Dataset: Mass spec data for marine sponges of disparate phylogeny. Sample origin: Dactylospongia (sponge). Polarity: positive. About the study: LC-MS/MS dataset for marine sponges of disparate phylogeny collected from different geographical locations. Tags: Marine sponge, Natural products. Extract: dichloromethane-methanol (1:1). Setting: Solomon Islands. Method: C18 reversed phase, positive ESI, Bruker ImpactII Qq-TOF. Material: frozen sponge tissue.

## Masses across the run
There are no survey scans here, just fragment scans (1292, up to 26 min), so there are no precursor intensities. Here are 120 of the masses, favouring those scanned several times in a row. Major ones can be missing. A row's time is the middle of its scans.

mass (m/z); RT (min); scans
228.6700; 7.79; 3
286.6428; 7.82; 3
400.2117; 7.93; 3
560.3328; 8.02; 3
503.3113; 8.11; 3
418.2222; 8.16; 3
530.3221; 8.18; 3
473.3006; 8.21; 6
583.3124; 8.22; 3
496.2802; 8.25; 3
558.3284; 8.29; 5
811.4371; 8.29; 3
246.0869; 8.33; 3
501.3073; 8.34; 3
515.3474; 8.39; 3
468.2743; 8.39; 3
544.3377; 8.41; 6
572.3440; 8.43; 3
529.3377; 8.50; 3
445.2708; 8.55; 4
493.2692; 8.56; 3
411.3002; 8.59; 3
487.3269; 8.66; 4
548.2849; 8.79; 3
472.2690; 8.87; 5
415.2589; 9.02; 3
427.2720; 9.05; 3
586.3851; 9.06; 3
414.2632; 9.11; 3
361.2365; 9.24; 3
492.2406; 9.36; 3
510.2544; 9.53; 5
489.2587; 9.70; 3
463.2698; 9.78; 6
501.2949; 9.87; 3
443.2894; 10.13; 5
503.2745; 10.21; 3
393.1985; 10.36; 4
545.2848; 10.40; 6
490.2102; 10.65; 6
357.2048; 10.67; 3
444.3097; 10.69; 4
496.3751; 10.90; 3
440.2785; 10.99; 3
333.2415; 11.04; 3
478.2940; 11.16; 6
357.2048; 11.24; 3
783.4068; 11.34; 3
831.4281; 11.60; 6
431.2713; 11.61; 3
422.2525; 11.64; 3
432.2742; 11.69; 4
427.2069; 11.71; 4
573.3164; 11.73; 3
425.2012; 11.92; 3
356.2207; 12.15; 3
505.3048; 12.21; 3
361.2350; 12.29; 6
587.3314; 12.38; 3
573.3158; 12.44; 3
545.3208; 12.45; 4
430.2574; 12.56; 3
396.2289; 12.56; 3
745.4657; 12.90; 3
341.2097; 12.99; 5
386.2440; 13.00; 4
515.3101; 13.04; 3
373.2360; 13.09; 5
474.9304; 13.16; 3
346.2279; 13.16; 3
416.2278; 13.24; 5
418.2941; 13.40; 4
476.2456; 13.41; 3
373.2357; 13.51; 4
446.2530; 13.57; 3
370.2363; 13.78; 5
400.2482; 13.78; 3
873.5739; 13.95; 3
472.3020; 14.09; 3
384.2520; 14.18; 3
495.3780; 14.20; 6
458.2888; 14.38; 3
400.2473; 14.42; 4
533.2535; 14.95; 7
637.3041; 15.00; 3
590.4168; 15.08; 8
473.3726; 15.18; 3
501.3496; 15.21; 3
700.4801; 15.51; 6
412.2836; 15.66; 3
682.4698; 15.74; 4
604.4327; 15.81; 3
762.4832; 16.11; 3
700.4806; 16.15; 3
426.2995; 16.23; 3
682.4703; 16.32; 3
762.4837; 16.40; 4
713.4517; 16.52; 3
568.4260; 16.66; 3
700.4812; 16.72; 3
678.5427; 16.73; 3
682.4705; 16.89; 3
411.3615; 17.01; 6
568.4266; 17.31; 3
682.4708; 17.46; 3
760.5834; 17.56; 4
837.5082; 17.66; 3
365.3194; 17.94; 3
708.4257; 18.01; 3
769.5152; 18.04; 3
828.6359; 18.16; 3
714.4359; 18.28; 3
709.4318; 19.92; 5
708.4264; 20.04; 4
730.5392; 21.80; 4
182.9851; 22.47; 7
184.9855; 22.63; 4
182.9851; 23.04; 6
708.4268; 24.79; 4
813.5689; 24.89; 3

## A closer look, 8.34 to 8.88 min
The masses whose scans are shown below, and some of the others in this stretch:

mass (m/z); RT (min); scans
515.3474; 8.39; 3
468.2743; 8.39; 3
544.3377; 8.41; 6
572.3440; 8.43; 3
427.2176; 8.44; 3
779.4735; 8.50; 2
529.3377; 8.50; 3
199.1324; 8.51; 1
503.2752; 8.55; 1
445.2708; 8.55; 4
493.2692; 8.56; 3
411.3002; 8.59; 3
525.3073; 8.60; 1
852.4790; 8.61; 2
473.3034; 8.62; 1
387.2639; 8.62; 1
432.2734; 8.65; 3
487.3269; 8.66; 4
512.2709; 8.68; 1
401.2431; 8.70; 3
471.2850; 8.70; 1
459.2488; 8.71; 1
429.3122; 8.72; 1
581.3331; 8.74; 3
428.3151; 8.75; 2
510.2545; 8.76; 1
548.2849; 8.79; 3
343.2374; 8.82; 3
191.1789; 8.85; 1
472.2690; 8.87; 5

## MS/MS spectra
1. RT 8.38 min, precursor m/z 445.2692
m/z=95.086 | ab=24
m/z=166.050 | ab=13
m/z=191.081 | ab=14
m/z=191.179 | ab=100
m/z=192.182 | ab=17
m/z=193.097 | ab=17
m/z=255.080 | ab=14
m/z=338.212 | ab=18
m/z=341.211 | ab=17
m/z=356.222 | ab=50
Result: Ion formula probably C25H37N2O5+. Estimated probability 0.58.
Peak assignments:
  m/z 356.222 C22H30NO3+
  m/z 341.211 C22H29O3+
  m/z 338.212 C22H28NO2+
  m/z 193.097 C10H13N2O2+
  m/z 191.081 C10H11N2O2+
  m/z 166.050 C8H8NO3+
  m/z 95.086 C7H11+

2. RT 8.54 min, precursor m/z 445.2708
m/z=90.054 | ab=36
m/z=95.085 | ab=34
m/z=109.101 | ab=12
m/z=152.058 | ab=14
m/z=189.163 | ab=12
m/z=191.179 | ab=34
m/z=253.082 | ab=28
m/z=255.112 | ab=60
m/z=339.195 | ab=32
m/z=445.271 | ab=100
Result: Ion formula probably C28H38NaO3+. Another ion of the same compound would help confirm this. Estimated probability 0.84.
Peak assignments:
  m/z 445.271 C28H38NaO3+ precursor
  m/z 253.082 C14H14NaO3+
  m/z 189.163 C14H21+
  m/z 109.101 C8H13+
  m/z 95.085 C7H11+

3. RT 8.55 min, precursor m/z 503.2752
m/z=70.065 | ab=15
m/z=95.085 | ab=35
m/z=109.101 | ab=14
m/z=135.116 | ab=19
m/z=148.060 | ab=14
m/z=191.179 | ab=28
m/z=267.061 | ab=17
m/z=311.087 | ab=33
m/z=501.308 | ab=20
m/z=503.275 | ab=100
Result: Fragments with one fitting formula: 109.101 C8H13+, 95.085 C7H11+, 70.065 C4H8N+. Tentative formulas, best first: C27H39N2O7+ 0.09.

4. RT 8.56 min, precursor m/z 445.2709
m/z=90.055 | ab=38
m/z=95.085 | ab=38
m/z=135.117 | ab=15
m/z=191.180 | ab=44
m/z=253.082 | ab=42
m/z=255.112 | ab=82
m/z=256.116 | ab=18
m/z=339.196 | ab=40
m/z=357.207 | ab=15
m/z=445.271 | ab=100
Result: Ion formula probably C28H38NaO3+. Another ion of the same compound would help confirm this. Estimated probability 0.80.
Peak assignments:
  m/z 445.271 C28H38NaO3+ precursor
  m/z 339.196 C22H27O3+
  m/z 253.082 C14H14NaO3+
  m/z 95.085 C7H11+

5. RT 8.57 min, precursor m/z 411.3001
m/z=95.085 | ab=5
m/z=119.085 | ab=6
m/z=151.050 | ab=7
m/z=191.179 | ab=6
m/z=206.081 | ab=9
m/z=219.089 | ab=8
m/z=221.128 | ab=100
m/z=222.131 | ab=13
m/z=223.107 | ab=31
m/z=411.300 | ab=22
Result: Ion formula probably C26H39N2O2+. Estimated probability 0.51.
Peak assignments:
  m/z 411.300 C26H39N2O2+ precursor
  m/z 221.128 C12H17N2O2+
  m/z 151.050 C7H7N2O2+
  m/z 119.085 C9H11+
  m/z 95.085 C7H11+

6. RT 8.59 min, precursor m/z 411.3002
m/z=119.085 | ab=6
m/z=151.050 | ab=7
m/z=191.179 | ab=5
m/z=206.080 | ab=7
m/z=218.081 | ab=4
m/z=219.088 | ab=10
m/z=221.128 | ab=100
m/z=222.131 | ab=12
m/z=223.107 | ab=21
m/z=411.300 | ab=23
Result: Ion formula probably C26H39N2O2+. Estimated probability 0.51.
Peak assignments:
  m/z 411.300 C26H39N2O2+ precursor
  m/z 221.128 C12H17N2O2+
  m/z 151.050 C7H7N2O2+
  m/z 119.085 C9H11+

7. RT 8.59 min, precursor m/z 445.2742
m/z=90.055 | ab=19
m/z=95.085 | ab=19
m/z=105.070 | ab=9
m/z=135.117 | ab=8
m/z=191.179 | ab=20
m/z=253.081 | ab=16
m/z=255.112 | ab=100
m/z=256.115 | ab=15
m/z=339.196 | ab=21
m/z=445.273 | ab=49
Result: Ion formula probably C28H38NaO3+. Another ion of the same compound would help confirm this. Estimated probability 0.64.
Peak assignments:
  m/z 445.273 C28H38NaO3+ precursor
  m/z 339.196 C22H27O3+
  m/z 253.081 C14H14NaO3+
  m/z 105.070 C8H9+
  m/z 95.085 C7H11+

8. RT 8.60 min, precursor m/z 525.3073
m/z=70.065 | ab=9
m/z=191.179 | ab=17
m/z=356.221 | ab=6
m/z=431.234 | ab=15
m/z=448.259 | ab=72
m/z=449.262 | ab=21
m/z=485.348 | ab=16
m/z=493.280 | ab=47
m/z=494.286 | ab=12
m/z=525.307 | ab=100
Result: Neutral losses: CH4O to 493.280. Fragments with one fitting formula: 70.065 C4H8N+.

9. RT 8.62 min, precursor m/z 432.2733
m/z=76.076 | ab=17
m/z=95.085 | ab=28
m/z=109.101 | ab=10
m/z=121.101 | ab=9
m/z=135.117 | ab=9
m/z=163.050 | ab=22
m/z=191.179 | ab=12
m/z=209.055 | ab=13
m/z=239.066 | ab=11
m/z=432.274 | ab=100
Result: Ion formula probably C25H38NO5+. This scan alone may not settle the call. Estimated probability 0.73.
Peak assignments:
  m/z 432.274 C25H38NO5+ precursor
  m/z 109.101 C8H13+
  m/z 95.085 C7H11+
  m/z 76.076 C3H10NO+

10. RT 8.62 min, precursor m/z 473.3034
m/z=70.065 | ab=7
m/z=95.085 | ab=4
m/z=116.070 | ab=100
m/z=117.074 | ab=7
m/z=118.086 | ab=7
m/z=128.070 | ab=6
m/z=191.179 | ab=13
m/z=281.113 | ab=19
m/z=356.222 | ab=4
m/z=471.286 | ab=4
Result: Fragments with one fitting formula: 118.086 C5H12NO2+, 116.070 C5H10NO2+, 70.065 C4H8N+.

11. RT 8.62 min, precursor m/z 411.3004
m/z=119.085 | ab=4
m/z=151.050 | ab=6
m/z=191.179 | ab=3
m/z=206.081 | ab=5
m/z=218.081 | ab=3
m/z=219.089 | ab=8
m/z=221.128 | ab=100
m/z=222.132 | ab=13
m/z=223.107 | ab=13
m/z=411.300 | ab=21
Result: Ion formula probably C26H39N2O2+. Estimated probability 0.51.
Peak assignments:
  m/z 411.300 C26H39N2O2+ precursor
  m/z 221.128 C12H17N2O2+
  m/z 151.050 C7H7N2O2+

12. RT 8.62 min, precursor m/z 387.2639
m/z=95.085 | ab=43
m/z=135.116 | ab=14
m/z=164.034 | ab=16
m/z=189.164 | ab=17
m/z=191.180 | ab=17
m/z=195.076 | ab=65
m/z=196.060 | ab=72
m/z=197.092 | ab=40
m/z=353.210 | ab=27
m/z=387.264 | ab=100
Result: Fragments with one fitting formula: 95.085 C7H11+.

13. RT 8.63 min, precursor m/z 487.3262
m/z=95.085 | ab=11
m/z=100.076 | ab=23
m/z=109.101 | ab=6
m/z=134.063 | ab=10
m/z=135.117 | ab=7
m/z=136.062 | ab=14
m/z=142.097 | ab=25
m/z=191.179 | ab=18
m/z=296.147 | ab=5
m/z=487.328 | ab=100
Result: Fragments with one fitting formula: 109.101 C8H13+, 95.085 C7H11+.

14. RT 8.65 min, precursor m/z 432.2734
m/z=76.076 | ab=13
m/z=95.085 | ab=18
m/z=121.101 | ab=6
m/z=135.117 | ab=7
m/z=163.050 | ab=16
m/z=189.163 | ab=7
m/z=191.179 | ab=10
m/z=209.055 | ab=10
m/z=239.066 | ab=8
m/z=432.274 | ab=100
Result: Fragments with one fitting formula: 95.085 C7H11+, 76.076 C3H10NO+.

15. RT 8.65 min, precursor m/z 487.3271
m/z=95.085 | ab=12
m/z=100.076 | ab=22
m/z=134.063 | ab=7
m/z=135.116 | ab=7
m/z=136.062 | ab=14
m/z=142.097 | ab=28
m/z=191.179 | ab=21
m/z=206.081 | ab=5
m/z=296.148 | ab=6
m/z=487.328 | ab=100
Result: Fragments with one fitting formula: 95.085 C7H11+.

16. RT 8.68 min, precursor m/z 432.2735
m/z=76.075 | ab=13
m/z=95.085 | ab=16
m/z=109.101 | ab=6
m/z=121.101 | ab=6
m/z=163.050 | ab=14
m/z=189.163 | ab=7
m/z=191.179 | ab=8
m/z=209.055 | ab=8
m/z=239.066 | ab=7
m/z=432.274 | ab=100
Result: Fragments with one fitting formula: 109.101 C8H13+, 95.085 C7H11+, 76.075 C3H10NO+.

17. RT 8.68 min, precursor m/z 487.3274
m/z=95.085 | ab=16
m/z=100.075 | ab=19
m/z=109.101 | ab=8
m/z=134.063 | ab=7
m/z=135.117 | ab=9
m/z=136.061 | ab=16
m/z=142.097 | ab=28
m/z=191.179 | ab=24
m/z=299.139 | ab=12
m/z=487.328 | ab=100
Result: Fragments with one fitting formula: 109.101 C8H13+, 95.085 C7H11+.

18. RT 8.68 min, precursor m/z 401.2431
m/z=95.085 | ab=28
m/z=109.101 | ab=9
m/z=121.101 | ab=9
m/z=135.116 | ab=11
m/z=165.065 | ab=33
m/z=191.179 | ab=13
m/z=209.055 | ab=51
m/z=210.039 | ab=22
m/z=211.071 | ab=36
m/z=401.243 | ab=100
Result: Likely formula C23H32N2O4 ([M+H]+, ion C23H33N2O4+). Estimated probability 0.77.
Peak assignments:
  m/z 401.243 C23H33N2O4+ precursor
  m/z 211.071 C9H11N2O4+
  m/z 209.055 C9H9N2O4+
  m/z 165.065 C8H9N2O2+
  m/z 109.101 C8H13+
  m/z 95.085 C7H11+

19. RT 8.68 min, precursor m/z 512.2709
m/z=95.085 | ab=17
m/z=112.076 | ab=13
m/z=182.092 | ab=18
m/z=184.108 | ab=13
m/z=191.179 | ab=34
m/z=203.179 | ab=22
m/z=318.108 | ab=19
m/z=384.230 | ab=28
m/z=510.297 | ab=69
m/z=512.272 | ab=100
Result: Fragments with one fitting formula: 95.085 C7H11+.

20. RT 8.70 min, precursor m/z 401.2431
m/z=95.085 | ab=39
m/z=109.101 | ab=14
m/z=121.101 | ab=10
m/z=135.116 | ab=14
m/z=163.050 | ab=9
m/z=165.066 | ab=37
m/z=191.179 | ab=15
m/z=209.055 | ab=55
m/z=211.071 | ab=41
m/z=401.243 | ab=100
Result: Likely formula C23H32N2O4 ([M+H]+, ion C23H33N2O4+). Estimated probability 0.77.
Peak assignments:
  m/z 401.243 C23H33N2O4+ precursor
  m/z 211.071 C9H11N2O4+
  m/z 209.055 C9H9N2O4+
  m/z 165.066 C8H9N2O2+
  m/z 163.050 C8H7N2O2+
  m/z 109.101 C8H13+
  m/z 95.085 C7H11+

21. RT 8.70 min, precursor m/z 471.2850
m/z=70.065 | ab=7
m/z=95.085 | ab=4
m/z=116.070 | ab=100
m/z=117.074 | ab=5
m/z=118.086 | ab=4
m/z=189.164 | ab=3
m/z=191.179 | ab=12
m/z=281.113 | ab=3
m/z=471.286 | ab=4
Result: Ion formula probably C27H39N2O5+. Estimated probability 0.81.
Peak assignments:
  m/z 471.286 C27H39N2O5+ precursor
  m/z 118.086 C5H12NO2+
  m/z 116.070 C5H10NO2+
  m/z 95.085 C7H11+
  m/z 70.065 C4H8N+

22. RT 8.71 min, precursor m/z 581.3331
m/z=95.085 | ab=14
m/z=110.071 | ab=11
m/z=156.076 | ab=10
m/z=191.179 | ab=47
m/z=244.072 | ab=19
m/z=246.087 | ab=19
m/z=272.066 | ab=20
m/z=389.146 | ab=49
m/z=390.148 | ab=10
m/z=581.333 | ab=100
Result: Fragments with one fitting formula: 95.085 C7H11+.

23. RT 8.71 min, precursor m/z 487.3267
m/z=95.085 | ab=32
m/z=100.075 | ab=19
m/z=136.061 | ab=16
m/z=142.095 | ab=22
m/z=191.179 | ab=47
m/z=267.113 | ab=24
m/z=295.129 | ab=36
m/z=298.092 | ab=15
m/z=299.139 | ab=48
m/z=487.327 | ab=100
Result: Fragments with one fitting formula: 95.085 C7H11+.

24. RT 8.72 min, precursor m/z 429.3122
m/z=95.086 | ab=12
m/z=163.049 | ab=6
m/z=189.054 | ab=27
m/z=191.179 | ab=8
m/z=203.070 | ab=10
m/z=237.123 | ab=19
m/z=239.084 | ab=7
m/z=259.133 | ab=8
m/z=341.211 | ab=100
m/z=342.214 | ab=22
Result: Likely formula C26H40N2O3 ([M+H]+, ion C26H41N2O3+). Estimated probability 0.94.
Peak assignments:
  m/z 341.211 C22H29O3+
  m/z 259.133 C16H19O3+
  m/z 237.123 C12H17N2O3+
  m/z 203.070 C12H11O3+
  m/z 189.054 C11H9O3+
  m/z 163.049 C8H7N2O2+
  m/z 95.086 C7H11+

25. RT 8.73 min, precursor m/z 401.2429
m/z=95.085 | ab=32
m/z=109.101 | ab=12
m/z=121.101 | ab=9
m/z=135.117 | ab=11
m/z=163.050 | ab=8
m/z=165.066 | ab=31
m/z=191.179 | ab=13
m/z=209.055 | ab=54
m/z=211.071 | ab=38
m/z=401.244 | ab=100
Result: Likely formula C23H32N2O4 ([M+H]+, ion C23H33N2O4+). Estimated probability 0.77.
Peak assignments:
  m/z 401.244 C23H33N2O4+ precursor
  m/z 211.071 C9H11N2O4+
  m/z 209.055 C9H9N2O4+
  m/z 165.066 C8H9N2O2+
  m/z 163.050 C8H7N2O2+
  m/z 109.101 C8H13+
  m/z 95.085 C7H11+

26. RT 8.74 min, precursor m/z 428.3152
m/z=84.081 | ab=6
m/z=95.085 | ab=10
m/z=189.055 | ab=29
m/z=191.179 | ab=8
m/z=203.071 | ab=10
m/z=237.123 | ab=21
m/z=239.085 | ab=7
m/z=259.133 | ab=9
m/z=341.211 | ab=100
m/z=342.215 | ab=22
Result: Fragments with one fitting formula: 95.085 C7H11+, 84.081 C5H10N+.

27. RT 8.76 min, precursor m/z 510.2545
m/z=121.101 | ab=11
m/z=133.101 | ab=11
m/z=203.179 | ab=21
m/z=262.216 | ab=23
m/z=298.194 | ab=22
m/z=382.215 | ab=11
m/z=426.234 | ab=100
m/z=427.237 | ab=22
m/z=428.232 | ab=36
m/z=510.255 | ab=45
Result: Fragments with one fitting formula: 133.101 C10H13+.

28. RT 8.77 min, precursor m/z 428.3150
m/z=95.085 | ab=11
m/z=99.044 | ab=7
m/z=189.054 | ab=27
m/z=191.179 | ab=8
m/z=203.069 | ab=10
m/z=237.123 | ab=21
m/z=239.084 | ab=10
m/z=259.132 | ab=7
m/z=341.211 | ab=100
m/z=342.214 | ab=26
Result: Fragments with one fitting formula: 95.085 C7H11+. Tentative formulas, best first: C27H42NO3+ 0.25.

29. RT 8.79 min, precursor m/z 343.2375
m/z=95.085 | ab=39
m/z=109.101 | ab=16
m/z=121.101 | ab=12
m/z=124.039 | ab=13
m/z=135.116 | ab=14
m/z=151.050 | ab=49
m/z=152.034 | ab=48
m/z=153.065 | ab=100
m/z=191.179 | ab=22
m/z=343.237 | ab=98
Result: Likely formula C21H30N2O2 ([M+H]+, ion C21H31N2O2+). Estimated probability 0.74.
Structure candidates for C21H30N2O2 [M+H]+, most likely first:
  C=C1CCCC2C1(C)CCC(C)C2(C)CC1=C(N)C(=O)C=C(N)C1=O: 46%
  not listed: 54%
Peak assignments:
  m/z 343.237 C21H31N2O2+ precursor
  m/z 153.065 C7H9N2O2+
  m/z 151.050 C7H7N2O2+
  m/z 124.039 C6H6NO2+
  m/z 109.101 C8H13+
  m/z 95.085 C7H11+

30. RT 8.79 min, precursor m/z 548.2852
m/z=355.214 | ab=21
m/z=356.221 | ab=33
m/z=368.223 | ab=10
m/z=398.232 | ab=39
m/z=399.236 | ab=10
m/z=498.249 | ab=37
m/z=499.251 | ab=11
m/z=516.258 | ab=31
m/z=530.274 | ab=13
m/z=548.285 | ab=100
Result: Neutral losses: H2O to 530.274, CH4O to 516.258, C6H12O6 to 368.223. Tentative formulas, best first: C29H42NO9+ 0.74. Top candidate: [M+H]+ of C29H41NO9. If C29H42NO9+: peaks explained: 530.274 C29H40NO8+, 516.258 C28H38NO8+, 498.249 C28H36NO7+, 398.232 C24H32NO4+, 368.223 C23H30NO3+, 356.221 C22H30NO3+.

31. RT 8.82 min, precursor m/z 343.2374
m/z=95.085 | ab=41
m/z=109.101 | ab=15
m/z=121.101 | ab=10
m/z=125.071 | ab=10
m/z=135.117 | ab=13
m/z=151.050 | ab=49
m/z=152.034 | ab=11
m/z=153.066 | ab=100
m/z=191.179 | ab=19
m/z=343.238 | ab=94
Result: Likely formula C21H30N2O2 ([M+H]+, ion C21H31N2O2+). Estimated probability 0.74.
Structure candidates for C21H30N2O2 [M+H]+, most likely first:
  C=C1CCCC2C1(C)CCC(C)C2(C)CC1=C(N)C(=O)C=C(N)C1=O: 46%
  not listed: 54%
Peak assignments:
  m/z 343.238 C21H31N2O2+ precursor
  m/z 153.066 C7H9N2O2+
  m/z 151.050 C7H7N2O2+
  m/z 125.071 C6H9N2O+
  m/z 109.101 C8H13+
  m/z 95.085 C7H11+

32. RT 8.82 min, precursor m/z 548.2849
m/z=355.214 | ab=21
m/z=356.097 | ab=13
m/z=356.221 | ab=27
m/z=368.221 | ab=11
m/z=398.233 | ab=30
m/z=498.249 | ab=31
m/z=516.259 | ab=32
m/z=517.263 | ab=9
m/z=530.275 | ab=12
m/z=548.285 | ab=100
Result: Neutral losses: H2O to 530.275, CH4O to 516.259, C6H12O6 to 368.221. Tentative formulas, best first: C29H42NO9+ 0.78. Top candidate: [M+H]+ of C29H41NO9. If C29H42NO9+: fragments: 530.275 C29H40NO8+, 516.259 C28H38NO8+, 498.249 C28H36NO7+, 398.233 C24H32NO4+, 368.221 C23H30NO3+, 356.221 C22H30NO3+, 356.097 C15H18NO9+.

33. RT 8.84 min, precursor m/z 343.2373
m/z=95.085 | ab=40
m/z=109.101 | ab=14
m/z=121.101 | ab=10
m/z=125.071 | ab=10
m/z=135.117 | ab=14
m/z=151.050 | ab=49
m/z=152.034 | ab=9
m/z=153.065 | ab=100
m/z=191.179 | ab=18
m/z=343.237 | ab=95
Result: Likely formula C21H30N2O2 ([M+H]+, ion C21H31N2O2+). Estimated probability 0.74.
Structure candidates for C21H30N2O2 [M+H]+, most likely first:
  C=C1CCCC2C1(C)CCC(C)C2(C)CC1=C(N)C(=O)C=C(N)C1=O: 46%
  not listed: 54%
Peak assignments:
  m/z 343.237 C21H31N2O2+ precursor
  m/z 153.065 C7H9N2O2+
  m/z 151.050 C7H7N2O2+
  m/z 125.071 C6H9N2O+
  m/z 109.101 C8H13+
  m/z 95.085 C7H11+

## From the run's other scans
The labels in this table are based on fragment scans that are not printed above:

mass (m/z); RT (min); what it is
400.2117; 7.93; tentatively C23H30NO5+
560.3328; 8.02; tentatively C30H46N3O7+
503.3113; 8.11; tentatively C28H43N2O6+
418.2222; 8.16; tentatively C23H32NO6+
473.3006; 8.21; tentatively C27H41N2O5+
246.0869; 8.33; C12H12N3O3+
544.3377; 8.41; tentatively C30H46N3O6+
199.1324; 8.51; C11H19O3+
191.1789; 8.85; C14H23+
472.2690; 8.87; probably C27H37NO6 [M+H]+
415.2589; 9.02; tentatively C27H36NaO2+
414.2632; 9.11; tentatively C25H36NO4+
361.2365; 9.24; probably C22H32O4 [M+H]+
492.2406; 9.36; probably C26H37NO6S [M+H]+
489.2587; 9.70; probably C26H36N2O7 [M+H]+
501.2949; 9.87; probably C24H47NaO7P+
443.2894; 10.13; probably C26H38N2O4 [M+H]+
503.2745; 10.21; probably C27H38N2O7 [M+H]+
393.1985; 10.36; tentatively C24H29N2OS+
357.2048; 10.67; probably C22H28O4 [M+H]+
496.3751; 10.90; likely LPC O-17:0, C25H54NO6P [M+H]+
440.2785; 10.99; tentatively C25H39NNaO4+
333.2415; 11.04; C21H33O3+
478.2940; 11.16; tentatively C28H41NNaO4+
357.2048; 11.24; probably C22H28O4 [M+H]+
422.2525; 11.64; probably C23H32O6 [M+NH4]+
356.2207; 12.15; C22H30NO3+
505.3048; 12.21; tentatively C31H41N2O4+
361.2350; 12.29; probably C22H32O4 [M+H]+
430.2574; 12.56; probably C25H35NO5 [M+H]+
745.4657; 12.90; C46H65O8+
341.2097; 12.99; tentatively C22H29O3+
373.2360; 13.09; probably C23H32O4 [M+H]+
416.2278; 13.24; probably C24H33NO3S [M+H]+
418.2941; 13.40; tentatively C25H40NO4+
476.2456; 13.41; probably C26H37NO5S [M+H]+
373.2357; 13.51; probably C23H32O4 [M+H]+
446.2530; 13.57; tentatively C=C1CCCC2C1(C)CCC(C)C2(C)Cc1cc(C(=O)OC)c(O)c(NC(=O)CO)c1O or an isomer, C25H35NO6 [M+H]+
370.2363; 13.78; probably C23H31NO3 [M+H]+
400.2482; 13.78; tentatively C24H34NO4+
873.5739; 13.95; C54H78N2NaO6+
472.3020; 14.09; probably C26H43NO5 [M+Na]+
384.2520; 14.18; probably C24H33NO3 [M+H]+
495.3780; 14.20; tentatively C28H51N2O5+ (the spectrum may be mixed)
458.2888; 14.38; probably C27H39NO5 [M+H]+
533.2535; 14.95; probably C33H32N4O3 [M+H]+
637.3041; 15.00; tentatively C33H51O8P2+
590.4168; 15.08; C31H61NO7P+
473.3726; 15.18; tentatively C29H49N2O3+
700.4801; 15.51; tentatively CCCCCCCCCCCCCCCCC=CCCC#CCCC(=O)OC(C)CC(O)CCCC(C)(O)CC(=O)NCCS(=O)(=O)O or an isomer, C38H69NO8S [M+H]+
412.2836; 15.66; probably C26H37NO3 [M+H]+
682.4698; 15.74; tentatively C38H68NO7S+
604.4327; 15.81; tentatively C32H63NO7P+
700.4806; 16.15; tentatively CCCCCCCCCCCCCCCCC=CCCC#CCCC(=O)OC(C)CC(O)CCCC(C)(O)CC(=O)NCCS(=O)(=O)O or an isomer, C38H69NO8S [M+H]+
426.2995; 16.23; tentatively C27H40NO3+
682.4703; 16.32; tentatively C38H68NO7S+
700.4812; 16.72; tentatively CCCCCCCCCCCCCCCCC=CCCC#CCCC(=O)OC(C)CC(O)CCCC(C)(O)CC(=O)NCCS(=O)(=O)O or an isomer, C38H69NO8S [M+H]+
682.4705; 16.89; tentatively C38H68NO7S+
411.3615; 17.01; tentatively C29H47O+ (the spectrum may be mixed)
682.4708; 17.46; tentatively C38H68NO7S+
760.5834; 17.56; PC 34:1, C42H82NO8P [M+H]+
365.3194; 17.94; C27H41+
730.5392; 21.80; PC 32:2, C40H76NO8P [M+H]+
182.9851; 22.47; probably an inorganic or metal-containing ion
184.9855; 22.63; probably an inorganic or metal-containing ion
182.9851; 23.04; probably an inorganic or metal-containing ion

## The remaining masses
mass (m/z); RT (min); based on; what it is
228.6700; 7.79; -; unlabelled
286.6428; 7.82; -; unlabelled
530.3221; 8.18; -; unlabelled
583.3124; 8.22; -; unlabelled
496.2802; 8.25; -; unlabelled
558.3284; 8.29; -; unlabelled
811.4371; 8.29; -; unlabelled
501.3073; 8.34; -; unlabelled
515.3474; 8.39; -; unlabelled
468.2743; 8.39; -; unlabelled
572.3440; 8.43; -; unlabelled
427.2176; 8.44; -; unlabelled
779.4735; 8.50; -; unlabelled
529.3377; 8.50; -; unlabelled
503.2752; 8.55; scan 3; unlabelled
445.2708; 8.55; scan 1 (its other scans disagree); tentatively C25H37N2O5+
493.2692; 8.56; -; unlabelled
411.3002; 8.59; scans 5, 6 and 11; tentatively C26H39N2O2+
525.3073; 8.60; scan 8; unlabelled
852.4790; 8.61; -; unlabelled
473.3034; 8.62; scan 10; unlabelled
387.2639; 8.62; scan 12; unlabelled
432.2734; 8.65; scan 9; tentatively C25H38NO5+
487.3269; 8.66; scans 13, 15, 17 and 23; unlabelled
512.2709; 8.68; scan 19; unlabelled
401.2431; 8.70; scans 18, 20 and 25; probably C23H32N2O4 [M+H]+
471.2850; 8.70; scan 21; tentatively C27H39N2O5+
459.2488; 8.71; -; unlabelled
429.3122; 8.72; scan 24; probably C26H40N2O3 [M+H]+
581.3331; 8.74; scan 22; unlabelled
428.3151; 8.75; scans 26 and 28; unlabelled
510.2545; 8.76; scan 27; unlabelled
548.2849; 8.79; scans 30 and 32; unlabelled
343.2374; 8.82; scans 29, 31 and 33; probably C21H30N2O2 [M+H]+
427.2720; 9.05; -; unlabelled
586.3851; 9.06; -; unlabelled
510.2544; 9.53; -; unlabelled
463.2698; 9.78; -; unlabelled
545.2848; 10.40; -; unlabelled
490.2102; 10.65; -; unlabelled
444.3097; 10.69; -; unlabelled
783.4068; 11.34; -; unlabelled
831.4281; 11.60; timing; probably [2M+Na]+ of the molecule that gives 422.2525 (C23H32O6)
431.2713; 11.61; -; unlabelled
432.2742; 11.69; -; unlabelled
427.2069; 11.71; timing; probably [M+Na]+ of the molecule that gives 422.2525 (C23H32O6)
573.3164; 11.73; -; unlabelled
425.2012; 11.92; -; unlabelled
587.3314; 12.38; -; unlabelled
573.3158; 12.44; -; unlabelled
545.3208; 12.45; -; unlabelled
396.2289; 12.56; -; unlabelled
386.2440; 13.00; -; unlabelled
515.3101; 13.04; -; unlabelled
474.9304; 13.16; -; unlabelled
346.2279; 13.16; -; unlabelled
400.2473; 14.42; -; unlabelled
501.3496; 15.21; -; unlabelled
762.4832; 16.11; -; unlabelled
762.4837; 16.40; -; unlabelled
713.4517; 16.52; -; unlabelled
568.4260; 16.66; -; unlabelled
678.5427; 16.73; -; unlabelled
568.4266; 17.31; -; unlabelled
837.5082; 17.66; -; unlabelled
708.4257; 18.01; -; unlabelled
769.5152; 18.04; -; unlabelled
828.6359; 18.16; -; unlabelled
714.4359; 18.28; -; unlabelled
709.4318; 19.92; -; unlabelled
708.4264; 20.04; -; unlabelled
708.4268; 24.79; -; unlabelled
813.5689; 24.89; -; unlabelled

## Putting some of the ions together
- At 11.64 min, 3 masses probably come from one molecule, C23H32O6: 422.2525 [M+NH4]+, 427.2069 [M+Na]+ and 831.4281 [2M+Na]+.